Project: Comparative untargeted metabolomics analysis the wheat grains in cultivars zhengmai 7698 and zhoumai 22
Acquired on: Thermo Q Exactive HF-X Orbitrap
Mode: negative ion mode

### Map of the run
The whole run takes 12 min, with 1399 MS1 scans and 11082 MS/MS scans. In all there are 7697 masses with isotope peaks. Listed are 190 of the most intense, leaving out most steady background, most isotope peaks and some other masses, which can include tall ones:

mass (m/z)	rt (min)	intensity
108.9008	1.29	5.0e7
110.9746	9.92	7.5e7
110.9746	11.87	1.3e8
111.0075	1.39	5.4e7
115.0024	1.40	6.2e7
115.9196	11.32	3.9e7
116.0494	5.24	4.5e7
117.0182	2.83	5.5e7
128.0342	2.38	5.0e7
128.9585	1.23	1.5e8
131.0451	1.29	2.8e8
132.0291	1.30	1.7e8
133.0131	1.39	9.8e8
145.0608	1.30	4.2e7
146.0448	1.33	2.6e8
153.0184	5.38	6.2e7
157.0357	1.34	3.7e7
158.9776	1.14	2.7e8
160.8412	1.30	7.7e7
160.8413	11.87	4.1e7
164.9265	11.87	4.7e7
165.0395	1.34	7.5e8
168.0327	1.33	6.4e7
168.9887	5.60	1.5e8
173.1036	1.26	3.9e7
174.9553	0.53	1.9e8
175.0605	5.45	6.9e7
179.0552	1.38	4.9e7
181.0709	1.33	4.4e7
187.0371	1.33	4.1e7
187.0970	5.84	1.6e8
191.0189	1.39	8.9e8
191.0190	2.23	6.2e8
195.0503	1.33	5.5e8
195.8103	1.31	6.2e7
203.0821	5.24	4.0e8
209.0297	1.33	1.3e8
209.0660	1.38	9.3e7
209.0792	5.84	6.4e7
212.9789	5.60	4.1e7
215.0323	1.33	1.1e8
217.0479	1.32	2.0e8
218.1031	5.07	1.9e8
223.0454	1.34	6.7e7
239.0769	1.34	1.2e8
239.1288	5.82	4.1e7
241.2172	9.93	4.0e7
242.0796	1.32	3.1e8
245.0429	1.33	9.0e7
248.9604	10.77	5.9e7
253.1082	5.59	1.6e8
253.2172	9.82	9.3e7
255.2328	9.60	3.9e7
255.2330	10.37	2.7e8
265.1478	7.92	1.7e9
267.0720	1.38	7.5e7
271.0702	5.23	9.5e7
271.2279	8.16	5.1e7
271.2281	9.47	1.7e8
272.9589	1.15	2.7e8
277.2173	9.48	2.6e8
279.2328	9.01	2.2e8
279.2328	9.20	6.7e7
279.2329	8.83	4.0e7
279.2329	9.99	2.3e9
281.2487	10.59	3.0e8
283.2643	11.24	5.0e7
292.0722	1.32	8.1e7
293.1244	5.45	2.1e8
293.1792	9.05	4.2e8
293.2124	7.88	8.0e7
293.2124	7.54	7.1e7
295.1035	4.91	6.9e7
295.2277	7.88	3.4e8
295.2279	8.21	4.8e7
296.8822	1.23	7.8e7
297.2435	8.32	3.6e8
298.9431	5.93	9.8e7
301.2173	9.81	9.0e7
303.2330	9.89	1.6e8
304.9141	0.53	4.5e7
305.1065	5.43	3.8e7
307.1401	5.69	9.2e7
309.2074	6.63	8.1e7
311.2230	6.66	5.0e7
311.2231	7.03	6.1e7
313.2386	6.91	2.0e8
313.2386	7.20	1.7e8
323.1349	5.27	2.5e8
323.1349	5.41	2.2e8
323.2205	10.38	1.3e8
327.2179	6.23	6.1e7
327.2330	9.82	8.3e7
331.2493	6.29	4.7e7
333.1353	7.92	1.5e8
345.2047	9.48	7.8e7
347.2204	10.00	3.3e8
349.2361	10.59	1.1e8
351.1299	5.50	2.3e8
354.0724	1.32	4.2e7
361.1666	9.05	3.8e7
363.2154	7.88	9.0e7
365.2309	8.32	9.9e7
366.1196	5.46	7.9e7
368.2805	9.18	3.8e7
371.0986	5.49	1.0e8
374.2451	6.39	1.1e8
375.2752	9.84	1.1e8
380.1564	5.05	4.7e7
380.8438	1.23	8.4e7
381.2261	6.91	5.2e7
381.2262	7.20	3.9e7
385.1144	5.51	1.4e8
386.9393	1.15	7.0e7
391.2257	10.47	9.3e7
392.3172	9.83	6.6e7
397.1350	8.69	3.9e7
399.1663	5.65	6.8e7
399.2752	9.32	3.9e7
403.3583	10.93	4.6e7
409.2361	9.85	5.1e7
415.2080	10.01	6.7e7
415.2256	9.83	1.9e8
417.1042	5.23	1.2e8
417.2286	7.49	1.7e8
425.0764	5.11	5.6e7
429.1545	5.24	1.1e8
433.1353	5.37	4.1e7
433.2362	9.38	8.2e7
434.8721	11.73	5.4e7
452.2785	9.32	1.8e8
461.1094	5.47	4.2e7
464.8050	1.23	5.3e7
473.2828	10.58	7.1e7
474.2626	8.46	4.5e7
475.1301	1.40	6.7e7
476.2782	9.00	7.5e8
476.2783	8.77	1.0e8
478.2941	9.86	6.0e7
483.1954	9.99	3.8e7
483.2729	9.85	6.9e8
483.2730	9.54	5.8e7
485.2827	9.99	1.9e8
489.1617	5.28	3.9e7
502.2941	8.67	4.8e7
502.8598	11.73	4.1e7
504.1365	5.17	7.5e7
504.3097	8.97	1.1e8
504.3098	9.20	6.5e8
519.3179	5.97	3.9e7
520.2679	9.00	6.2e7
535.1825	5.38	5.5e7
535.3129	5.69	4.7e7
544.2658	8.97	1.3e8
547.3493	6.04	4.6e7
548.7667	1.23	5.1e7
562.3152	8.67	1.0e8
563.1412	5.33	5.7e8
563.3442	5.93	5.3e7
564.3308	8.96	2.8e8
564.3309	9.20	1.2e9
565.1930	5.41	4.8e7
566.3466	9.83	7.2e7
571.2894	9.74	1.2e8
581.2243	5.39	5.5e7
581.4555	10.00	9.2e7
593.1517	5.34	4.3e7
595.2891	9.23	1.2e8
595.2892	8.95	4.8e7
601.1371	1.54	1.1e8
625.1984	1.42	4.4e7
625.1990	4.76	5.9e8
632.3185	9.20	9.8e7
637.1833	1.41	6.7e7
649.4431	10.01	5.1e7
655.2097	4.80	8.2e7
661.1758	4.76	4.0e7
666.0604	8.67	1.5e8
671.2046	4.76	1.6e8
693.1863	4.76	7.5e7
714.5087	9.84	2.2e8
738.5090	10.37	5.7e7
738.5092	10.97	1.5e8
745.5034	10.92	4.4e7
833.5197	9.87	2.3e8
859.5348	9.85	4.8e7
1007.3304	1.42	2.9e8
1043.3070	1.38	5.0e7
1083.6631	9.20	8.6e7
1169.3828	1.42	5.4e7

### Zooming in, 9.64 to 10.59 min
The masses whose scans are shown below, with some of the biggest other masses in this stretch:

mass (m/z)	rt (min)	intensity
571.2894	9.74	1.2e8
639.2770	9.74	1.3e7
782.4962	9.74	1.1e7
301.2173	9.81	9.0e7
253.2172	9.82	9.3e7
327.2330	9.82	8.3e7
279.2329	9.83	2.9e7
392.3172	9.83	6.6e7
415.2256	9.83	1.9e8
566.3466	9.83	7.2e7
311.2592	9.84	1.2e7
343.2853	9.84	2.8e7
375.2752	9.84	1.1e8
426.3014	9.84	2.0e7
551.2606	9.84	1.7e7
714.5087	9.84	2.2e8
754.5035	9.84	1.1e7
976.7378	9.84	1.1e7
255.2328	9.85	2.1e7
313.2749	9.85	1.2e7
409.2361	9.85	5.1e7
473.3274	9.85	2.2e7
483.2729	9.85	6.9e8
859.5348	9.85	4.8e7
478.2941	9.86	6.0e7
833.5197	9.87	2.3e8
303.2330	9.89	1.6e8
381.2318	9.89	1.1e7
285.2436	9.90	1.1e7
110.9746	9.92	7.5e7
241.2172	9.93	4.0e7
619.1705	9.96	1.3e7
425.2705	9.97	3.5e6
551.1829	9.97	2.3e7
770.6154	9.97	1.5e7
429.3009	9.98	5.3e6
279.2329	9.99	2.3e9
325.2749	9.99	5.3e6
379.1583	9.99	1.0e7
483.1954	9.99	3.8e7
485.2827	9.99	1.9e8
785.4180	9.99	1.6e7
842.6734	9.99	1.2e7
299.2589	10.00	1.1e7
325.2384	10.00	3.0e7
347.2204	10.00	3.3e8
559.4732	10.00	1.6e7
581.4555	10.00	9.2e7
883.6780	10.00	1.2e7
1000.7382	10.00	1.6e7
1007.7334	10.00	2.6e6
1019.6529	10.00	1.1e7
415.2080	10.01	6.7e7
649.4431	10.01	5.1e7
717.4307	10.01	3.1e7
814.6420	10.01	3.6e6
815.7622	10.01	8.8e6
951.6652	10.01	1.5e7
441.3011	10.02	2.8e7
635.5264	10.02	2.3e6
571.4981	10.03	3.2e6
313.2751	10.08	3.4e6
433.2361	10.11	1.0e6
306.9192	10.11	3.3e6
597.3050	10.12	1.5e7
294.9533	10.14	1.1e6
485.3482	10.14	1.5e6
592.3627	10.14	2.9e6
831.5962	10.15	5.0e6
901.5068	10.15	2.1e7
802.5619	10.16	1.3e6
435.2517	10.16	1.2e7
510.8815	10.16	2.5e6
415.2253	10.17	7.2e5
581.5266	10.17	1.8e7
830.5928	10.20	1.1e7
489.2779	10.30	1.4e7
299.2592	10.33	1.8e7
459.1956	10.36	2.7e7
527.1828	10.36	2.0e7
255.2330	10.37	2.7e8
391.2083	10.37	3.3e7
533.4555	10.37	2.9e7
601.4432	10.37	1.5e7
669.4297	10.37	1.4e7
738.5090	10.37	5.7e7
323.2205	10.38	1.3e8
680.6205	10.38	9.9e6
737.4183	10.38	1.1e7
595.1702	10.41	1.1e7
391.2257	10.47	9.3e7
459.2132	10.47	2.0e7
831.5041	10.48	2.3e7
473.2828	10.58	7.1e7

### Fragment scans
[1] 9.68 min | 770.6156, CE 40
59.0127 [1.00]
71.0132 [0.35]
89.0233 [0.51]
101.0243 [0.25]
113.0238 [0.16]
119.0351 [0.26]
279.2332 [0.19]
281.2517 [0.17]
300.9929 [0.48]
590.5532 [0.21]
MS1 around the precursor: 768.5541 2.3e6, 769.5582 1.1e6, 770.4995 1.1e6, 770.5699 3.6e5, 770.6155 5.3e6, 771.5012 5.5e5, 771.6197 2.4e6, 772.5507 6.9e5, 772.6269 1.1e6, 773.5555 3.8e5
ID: Fragment formulas: 119.0351 C4H7O4-, 89.0233 C3H5O3-, 71.0132 C3H3O2-, 59.0127 C2H3O2-. Probably HexCer 38:1;O3, C44H85NO9, as [M-H]-.

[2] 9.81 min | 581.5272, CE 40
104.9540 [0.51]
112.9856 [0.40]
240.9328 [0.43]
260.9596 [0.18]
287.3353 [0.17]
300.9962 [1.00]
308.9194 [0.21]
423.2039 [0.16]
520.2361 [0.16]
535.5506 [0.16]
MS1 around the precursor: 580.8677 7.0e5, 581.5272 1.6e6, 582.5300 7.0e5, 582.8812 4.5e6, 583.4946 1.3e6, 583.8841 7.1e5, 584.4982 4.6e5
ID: Reads as inorganic or metal-containing ion.

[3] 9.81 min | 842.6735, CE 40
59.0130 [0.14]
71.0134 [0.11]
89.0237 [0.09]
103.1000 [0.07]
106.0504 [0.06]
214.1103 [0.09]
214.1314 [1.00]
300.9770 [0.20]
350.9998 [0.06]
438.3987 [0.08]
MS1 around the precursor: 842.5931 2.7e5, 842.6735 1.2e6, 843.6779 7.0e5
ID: Fragments: 71.0134 C3H3O2-, 59.0130 C2H3O2-. Ion formula probably C48H92NO10-. Much of the strong signal is not assigned to this ion.

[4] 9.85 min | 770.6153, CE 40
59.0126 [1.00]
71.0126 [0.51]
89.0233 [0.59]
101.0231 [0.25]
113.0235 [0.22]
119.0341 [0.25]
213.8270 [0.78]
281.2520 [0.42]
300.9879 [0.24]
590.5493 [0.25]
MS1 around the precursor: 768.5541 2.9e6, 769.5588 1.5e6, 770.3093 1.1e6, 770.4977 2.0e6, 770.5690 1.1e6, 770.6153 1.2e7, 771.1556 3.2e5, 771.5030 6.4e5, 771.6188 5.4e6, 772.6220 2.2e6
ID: Mass differences fit C6H12O6 to 590.5493. Fragments: 89.0233 C3H5O3-, 71.0126 C3H3O2-, 59.0126 C2H3O2-. Probably HexCer 38:1;O3, C44H85NO9, as [M-H]-.

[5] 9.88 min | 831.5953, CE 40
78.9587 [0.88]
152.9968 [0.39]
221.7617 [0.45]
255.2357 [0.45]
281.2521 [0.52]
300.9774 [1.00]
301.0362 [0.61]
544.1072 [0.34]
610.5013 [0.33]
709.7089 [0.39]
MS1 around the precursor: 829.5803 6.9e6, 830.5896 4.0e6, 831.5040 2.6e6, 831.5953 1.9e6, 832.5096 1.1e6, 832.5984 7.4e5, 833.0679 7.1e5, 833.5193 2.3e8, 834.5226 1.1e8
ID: Ion formula probably C45H85NO10P-. The selected precursor is its M+1 isotope peak. The spectrum may be mixed.

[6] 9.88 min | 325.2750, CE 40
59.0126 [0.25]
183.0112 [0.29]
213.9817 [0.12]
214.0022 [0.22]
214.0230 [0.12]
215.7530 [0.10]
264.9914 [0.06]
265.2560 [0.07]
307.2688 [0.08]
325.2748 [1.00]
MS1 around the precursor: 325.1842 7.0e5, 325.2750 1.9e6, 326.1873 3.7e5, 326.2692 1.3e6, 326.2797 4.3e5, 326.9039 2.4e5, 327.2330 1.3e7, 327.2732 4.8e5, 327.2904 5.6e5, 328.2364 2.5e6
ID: Ion formula probably C20H37O3-.

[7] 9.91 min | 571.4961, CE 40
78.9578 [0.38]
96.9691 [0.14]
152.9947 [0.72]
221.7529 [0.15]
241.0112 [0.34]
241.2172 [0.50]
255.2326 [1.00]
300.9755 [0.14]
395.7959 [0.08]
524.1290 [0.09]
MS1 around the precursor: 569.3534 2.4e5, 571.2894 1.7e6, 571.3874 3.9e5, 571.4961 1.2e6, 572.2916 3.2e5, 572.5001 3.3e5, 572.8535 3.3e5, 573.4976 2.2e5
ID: Ion formula probably C34H68ClN2O2-. This ion alone may not settle the call. The spectrum may be mixed.

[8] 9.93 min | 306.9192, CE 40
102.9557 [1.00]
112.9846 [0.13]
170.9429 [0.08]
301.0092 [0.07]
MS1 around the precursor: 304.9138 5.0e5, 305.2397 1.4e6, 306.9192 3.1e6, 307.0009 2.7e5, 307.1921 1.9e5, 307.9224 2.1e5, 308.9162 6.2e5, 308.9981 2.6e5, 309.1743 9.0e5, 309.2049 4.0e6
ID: Reads as inorganic or metal-containing ion.

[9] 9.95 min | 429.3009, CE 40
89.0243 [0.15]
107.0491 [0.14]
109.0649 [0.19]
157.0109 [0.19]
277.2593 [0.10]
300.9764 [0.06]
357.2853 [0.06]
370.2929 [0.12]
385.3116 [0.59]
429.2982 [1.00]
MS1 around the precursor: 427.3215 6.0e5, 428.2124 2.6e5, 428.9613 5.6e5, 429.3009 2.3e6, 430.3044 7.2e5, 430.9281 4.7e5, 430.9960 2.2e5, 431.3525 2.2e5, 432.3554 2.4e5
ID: Unknown.

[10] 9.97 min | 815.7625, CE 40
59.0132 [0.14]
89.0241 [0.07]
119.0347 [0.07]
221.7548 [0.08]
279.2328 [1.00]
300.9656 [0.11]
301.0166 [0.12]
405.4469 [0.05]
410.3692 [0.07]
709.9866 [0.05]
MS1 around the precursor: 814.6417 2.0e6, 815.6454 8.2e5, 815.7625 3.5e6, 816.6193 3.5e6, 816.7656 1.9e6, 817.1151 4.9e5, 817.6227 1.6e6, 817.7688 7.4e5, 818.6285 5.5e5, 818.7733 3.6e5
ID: No annotation.

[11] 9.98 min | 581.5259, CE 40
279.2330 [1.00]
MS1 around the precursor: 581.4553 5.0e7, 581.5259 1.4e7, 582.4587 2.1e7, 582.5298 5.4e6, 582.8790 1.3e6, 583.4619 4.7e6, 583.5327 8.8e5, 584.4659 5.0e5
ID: Ion formula probably C35H69N2O4-. This ion alone may not settle the call. The spectrum may be mixed.

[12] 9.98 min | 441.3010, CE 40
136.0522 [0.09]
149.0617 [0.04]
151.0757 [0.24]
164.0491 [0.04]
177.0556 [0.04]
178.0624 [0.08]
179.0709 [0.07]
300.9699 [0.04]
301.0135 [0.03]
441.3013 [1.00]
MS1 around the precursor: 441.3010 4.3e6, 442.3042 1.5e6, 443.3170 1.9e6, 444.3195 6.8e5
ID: Not annotated.

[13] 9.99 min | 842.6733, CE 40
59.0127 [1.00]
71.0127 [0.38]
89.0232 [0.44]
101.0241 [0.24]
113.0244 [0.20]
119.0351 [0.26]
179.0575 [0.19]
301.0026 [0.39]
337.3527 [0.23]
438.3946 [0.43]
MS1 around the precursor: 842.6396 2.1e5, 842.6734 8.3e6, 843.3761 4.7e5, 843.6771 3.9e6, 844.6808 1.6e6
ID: Fragment formulas: 119.0351 C4H7O4-, 113.0244 C5H5O3-, 101.0241 C4H5O3-, 89.0232 C3H5O3-, 71.0127 C3H3O2-, 59.0127 C2H3O2-. C48H92NO10-; most likely C48H93NO10 as [M-H]-. No structure assigned.

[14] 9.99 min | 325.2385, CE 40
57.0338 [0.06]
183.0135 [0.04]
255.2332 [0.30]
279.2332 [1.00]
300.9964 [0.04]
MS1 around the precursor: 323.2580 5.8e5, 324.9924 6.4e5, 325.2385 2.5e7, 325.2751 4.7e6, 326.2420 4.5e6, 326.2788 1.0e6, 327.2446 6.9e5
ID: Ion formula probably C19H33O4-.

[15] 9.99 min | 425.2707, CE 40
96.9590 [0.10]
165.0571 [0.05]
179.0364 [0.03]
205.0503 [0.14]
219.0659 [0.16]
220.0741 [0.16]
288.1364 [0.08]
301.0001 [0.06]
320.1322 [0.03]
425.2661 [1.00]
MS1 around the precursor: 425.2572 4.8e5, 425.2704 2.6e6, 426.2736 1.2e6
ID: Ranked ion formulas (unconfirmed): C28H33N4- 0.23.

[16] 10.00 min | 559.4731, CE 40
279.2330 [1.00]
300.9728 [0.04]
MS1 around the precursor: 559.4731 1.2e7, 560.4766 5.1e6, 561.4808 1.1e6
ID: Elutes with scan 14, and the two masses fit one molecule, C18H32O2, as [M+HCOO]- there and [2M-H]- here. The ion is then C36H63O4-.

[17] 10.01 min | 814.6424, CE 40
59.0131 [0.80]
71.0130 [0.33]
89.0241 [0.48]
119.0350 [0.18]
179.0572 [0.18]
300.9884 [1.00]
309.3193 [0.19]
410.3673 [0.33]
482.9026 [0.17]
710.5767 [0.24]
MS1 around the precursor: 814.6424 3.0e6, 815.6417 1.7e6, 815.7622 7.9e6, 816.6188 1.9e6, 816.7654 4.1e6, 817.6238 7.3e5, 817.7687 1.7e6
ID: Peaks explained: 710.5767 C38H80NO10-, 119.0350 C4H7O4-, 89.0241 C3H5O3-, 71.0130 C3H3O2-, 59.0131 C2H3O2-. Ion formula probably C46H88NO10-.

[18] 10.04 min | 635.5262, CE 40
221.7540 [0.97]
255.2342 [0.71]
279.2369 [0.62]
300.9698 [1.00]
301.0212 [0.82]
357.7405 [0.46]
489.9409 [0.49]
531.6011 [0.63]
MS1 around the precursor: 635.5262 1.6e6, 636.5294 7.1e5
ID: Ion formula probably C39H71O6-. This scan alone may not settle the call. Much of the strong signal is not assigned to this ion.

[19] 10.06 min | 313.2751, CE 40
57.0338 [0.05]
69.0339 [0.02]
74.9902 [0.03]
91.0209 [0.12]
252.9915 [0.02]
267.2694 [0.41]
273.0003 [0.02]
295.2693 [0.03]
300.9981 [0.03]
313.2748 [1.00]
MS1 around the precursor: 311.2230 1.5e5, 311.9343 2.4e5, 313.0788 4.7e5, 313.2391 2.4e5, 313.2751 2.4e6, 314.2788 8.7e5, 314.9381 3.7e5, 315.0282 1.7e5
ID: Composition C19H37O3-; not identified further.

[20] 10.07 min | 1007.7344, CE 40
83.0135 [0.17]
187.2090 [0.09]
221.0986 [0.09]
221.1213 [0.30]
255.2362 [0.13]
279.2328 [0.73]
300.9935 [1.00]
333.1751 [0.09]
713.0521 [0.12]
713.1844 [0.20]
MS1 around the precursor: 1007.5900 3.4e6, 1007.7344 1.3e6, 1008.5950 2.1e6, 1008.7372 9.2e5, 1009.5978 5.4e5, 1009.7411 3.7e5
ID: Ion formula probably C58H104O11P-. This scan alone may not settle the call. The spectrum may be mixed.

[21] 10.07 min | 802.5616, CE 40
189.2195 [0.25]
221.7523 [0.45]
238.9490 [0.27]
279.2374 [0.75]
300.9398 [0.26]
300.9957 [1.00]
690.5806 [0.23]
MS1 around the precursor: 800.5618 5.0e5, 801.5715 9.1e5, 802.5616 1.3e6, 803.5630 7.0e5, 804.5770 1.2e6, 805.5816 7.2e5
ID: Ion formula probably C43H81NO10P-.

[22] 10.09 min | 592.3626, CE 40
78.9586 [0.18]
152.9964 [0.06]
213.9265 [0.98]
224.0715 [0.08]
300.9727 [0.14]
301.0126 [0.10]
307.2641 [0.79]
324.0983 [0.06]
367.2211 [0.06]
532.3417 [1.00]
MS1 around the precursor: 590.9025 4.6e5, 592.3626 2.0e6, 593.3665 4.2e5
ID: Assigned product ions: 324.0983 C15H19NO5P-, 78.9586 O3P-. Composition C29H55NO9P-; not identified further.

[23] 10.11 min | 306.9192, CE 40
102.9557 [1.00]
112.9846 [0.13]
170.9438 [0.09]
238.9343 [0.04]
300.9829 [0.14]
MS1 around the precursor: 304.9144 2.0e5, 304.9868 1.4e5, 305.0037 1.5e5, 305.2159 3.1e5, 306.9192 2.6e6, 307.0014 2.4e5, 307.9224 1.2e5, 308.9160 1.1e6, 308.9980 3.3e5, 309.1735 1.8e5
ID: Reads as inorganic or metal-containing ion.

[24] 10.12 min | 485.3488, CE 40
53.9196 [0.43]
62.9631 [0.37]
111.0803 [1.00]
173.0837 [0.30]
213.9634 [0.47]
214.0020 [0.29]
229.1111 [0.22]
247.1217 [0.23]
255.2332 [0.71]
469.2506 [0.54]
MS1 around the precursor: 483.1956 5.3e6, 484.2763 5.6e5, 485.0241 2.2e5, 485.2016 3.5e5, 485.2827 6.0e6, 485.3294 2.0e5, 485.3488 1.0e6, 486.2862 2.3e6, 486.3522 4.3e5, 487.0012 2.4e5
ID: Composition C27H49O7-; not identified further. This scan alone may not settle the call. The spectrum may be mixed.

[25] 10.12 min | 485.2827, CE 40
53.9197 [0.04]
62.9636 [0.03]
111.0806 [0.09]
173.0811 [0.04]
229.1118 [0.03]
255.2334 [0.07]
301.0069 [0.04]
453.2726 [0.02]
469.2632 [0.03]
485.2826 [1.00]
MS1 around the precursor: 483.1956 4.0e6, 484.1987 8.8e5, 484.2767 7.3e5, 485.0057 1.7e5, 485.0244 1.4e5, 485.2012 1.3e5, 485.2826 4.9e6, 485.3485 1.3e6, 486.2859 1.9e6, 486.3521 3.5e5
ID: Ion formula probably C29H42O4P-.

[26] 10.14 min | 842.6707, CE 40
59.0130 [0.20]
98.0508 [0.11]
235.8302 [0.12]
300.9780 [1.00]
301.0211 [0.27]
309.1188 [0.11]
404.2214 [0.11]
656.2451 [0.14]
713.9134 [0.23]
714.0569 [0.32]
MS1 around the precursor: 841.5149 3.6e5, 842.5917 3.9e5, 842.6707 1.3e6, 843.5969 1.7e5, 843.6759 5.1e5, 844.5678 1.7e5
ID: Ion formula probably C48H92NO10-. This scan alone may not settle the call. Much of the strong signal is not assigned to this ion.

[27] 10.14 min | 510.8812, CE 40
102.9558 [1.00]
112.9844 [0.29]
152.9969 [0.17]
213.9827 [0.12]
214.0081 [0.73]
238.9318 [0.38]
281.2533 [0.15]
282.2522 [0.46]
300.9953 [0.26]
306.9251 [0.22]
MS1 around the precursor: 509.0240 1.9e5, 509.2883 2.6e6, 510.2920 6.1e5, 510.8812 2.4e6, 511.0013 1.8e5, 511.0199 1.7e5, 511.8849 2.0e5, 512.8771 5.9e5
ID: Reads as inorganic or metal-containing ion.

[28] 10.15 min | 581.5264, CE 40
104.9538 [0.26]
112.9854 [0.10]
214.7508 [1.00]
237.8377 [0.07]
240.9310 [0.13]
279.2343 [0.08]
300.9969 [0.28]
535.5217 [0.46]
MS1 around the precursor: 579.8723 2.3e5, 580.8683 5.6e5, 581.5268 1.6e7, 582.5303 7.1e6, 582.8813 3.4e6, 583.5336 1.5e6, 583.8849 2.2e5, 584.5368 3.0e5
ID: Ion formula probably C35H69N2O4-. This ion alone may not settle the call. Much of the strong signal is not assigned to this ion.

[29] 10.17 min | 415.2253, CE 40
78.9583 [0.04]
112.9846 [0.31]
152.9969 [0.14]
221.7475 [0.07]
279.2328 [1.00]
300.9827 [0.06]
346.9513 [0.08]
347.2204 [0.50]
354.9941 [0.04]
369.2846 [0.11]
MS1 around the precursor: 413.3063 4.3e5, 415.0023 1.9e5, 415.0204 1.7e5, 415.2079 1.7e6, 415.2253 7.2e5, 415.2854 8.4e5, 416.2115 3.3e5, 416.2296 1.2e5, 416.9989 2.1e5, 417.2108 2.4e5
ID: Composition C21H36O6P-; not identified further. This ion alone may not settle the call. The spectrum may be mixed.

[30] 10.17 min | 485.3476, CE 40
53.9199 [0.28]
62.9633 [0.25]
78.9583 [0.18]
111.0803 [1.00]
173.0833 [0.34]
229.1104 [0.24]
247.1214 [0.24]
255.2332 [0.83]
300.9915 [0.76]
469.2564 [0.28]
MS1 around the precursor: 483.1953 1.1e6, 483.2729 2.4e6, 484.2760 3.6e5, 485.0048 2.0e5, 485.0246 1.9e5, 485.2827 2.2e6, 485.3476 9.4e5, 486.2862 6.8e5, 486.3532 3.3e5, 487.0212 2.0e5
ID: Composition C27H49O7-; not identified further. This scan alone may not settle the call. The spectrum may be mixed.

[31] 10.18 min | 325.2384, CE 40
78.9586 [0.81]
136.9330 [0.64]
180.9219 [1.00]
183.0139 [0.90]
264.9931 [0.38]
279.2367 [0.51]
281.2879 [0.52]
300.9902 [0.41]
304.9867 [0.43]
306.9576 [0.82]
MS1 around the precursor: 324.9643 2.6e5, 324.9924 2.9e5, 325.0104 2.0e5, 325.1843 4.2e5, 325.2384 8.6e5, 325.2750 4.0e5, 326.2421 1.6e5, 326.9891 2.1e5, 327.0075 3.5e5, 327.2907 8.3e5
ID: Ion formula probably C19H33O4-. The spectrum may be mixed.

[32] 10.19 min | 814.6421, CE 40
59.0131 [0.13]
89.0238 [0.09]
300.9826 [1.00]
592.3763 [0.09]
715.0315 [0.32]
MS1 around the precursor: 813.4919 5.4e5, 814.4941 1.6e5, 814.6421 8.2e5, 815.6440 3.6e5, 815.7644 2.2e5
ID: Ion formula probably C46H88NO10-. Much of the strong signal is not assigned to this ion.

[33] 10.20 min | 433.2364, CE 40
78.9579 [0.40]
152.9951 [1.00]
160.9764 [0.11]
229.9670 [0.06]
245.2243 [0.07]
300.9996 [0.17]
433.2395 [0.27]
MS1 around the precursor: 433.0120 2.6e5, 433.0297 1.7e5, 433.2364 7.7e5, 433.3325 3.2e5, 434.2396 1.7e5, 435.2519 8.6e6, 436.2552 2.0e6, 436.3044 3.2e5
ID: Fragment formulas: 152.9951 C3H6O5P-, 78.9579 O3P-. Probably LPA 18:2, C21H39O7P, as [M-H]-.

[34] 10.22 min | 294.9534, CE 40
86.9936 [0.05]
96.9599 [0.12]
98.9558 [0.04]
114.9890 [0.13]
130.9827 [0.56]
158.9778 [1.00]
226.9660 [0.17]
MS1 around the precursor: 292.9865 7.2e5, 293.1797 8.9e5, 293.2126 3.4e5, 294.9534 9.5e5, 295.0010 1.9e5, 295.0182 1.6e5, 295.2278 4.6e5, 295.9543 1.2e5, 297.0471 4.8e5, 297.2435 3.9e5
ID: Reads as inorganic or metal-containing ion.

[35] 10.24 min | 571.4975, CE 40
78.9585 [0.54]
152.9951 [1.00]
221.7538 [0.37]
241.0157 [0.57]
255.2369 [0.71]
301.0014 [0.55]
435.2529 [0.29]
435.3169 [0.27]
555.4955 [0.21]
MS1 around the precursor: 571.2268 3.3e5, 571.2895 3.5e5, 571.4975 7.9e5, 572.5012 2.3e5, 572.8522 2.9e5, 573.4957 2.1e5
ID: Ion formula probably C34H68ClN2O2-. This ion alone may not settle the call. Much of the strong signal is not assigned to this ion.

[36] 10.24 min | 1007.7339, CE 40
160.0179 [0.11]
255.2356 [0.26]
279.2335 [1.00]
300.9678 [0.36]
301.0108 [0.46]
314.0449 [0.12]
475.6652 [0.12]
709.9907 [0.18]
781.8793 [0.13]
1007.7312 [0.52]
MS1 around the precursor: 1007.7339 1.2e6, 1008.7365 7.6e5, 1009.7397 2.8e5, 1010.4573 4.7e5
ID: Ion formula probably C58H104O11P-.

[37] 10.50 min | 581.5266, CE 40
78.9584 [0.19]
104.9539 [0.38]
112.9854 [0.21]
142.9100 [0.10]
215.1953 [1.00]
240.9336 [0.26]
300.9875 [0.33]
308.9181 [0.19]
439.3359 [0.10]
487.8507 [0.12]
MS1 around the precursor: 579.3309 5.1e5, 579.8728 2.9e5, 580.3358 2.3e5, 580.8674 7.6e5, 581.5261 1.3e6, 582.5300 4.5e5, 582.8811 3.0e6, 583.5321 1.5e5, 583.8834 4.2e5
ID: Reads as inorganic or metal-containing ion.

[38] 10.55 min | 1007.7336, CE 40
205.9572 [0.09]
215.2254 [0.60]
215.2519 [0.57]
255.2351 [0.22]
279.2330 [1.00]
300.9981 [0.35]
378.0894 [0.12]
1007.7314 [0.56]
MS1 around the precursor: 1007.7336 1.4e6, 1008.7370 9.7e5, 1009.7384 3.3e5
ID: Ion formula probably C58H104O11P-.

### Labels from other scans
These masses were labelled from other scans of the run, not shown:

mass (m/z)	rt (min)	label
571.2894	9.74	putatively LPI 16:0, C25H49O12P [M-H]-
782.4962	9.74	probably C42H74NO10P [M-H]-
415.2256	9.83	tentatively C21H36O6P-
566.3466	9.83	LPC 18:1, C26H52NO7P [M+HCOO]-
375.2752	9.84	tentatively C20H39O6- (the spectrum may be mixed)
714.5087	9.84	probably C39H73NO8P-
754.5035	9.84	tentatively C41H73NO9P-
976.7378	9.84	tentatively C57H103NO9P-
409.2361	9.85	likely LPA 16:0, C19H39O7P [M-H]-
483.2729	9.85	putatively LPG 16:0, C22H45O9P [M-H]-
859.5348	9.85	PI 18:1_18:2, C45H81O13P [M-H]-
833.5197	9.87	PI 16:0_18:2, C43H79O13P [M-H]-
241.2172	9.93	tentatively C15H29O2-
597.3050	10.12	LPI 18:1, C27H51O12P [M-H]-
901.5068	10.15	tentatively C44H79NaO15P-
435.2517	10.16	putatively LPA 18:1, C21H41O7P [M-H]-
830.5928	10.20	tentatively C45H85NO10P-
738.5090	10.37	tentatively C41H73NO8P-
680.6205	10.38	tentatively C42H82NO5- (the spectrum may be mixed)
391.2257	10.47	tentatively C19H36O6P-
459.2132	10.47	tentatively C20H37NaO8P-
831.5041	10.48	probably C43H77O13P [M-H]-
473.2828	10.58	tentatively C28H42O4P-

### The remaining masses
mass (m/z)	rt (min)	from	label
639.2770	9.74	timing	probably [M-H+HCOONa]- of the molecule that gives 571.2894 (putatively LPI 16:0)
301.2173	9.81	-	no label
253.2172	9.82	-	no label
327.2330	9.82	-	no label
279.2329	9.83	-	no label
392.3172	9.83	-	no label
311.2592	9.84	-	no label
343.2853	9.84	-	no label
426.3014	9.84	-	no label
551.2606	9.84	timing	probably [M-H+HCOONa]- of the molecule that gives 483.2729 (putatively LPG 16:0)
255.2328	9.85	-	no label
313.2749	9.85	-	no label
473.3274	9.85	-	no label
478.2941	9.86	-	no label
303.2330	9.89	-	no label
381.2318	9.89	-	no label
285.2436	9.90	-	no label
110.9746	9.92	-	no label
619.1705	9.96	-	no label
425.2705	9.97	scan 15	no label
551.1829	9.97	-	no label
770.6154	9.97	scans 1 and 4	likely HexCer 38:1;O3, C44H85NO9 [M-H]-
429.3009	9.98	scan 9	no label
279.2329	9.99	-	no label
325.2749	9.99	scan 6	tentatively C20H37O3-
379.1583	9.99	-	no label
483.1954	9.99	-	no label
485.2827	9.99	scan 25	tentatively C29H42O4P-
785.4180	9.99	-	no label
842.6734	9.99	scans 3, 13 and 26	probably C48H93NO10 [M-H]-
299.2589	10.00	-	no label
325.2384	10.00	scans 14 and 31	tentatively C19H33O4-, which with 347.2204 and 559.4732 fits [M+HCOO]- of C18H32O2
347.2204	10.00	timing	probably [M-H+HCOONa]- of the molecule that gives 325.2384 (tentatively C18H32O2)
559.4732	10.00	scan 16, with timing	probably [2M-H]- of the molecule that gives 325.2384 (tentatively C18H32O2)
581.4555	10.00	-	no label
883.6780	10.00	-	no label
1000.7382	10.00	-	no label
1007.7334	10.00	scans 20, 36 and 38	tentatively C58H104O11P- (the spectrum may be mixed)
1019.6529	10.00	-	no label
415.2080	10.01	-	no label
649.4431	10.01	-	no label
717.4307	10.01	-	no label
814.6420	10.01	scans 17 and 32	tentatively C46H88NO10-
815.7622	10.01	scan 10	no label
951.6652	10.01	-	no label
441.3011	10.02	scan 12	no label
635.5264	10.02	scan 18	tentatively C39H71O6- (the spectrum may be mixed)
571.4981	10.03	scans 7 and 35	tentatively C34H68ClN2O2- (the spectrum may be mixed)
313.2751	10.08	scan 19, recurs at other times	probably C19H37O3- (perhaps background, or a peak's tail)
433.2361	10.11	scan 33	likely LPA 18:2, C21H39O7P [M-H]-
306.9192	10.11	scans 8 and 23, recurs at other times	probably an inorganic or metal-containing ion (perhaps background, or a peak's tail)
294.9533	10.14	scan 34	probably an inorganic or metal-containing ion
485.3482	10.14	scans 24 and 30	probably C27H49O7- (the spectrum may be mixed)
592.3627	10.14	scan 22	probably C29H55NO9P-
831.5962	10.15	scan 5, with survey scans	probably an isotope peak of 830.5928
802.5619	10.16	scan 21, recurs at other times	tentatively C43H81NO10P- (perhaps background, or a peak's tail)
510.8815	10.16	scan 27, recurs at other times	probably an inorganic or metal-containing ion (perhaps background, or a peak's tail)
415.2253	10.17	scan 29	probably C21H36O6P- (the spectrum may be mixed)
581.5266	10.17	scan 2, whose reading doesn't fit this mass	no label
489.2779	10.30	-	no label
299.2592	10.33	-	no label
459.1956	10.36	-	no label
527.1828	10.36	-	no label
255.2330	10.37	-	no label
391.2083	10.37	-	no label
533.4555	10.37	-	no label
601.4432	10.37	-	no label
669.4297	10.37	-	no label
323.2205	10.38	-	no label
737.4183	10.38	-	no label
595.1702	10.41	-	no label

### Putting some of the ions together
- At 9.74 min, 2 masses probably come from one molecule, putatively LPI 16:0 (C25H49O12P): 571.2894 [M-H]- and 639.2770 [M-H+HCOONa]-.
- At 9.85 min, 2 masses probably come from one molecule, putatively LPG 16:0 (C22H45O9P): 483.2729 [M-H]- and 551.2606 [M-H+HCOONa]-.
- At 10.00 min, 3 masses probably come from one molecule, C18H32O2: 325.2384 [M+HCOO]-, 347.2204 [M-H+HCOONa]- and 559.4732 [2M-H]-.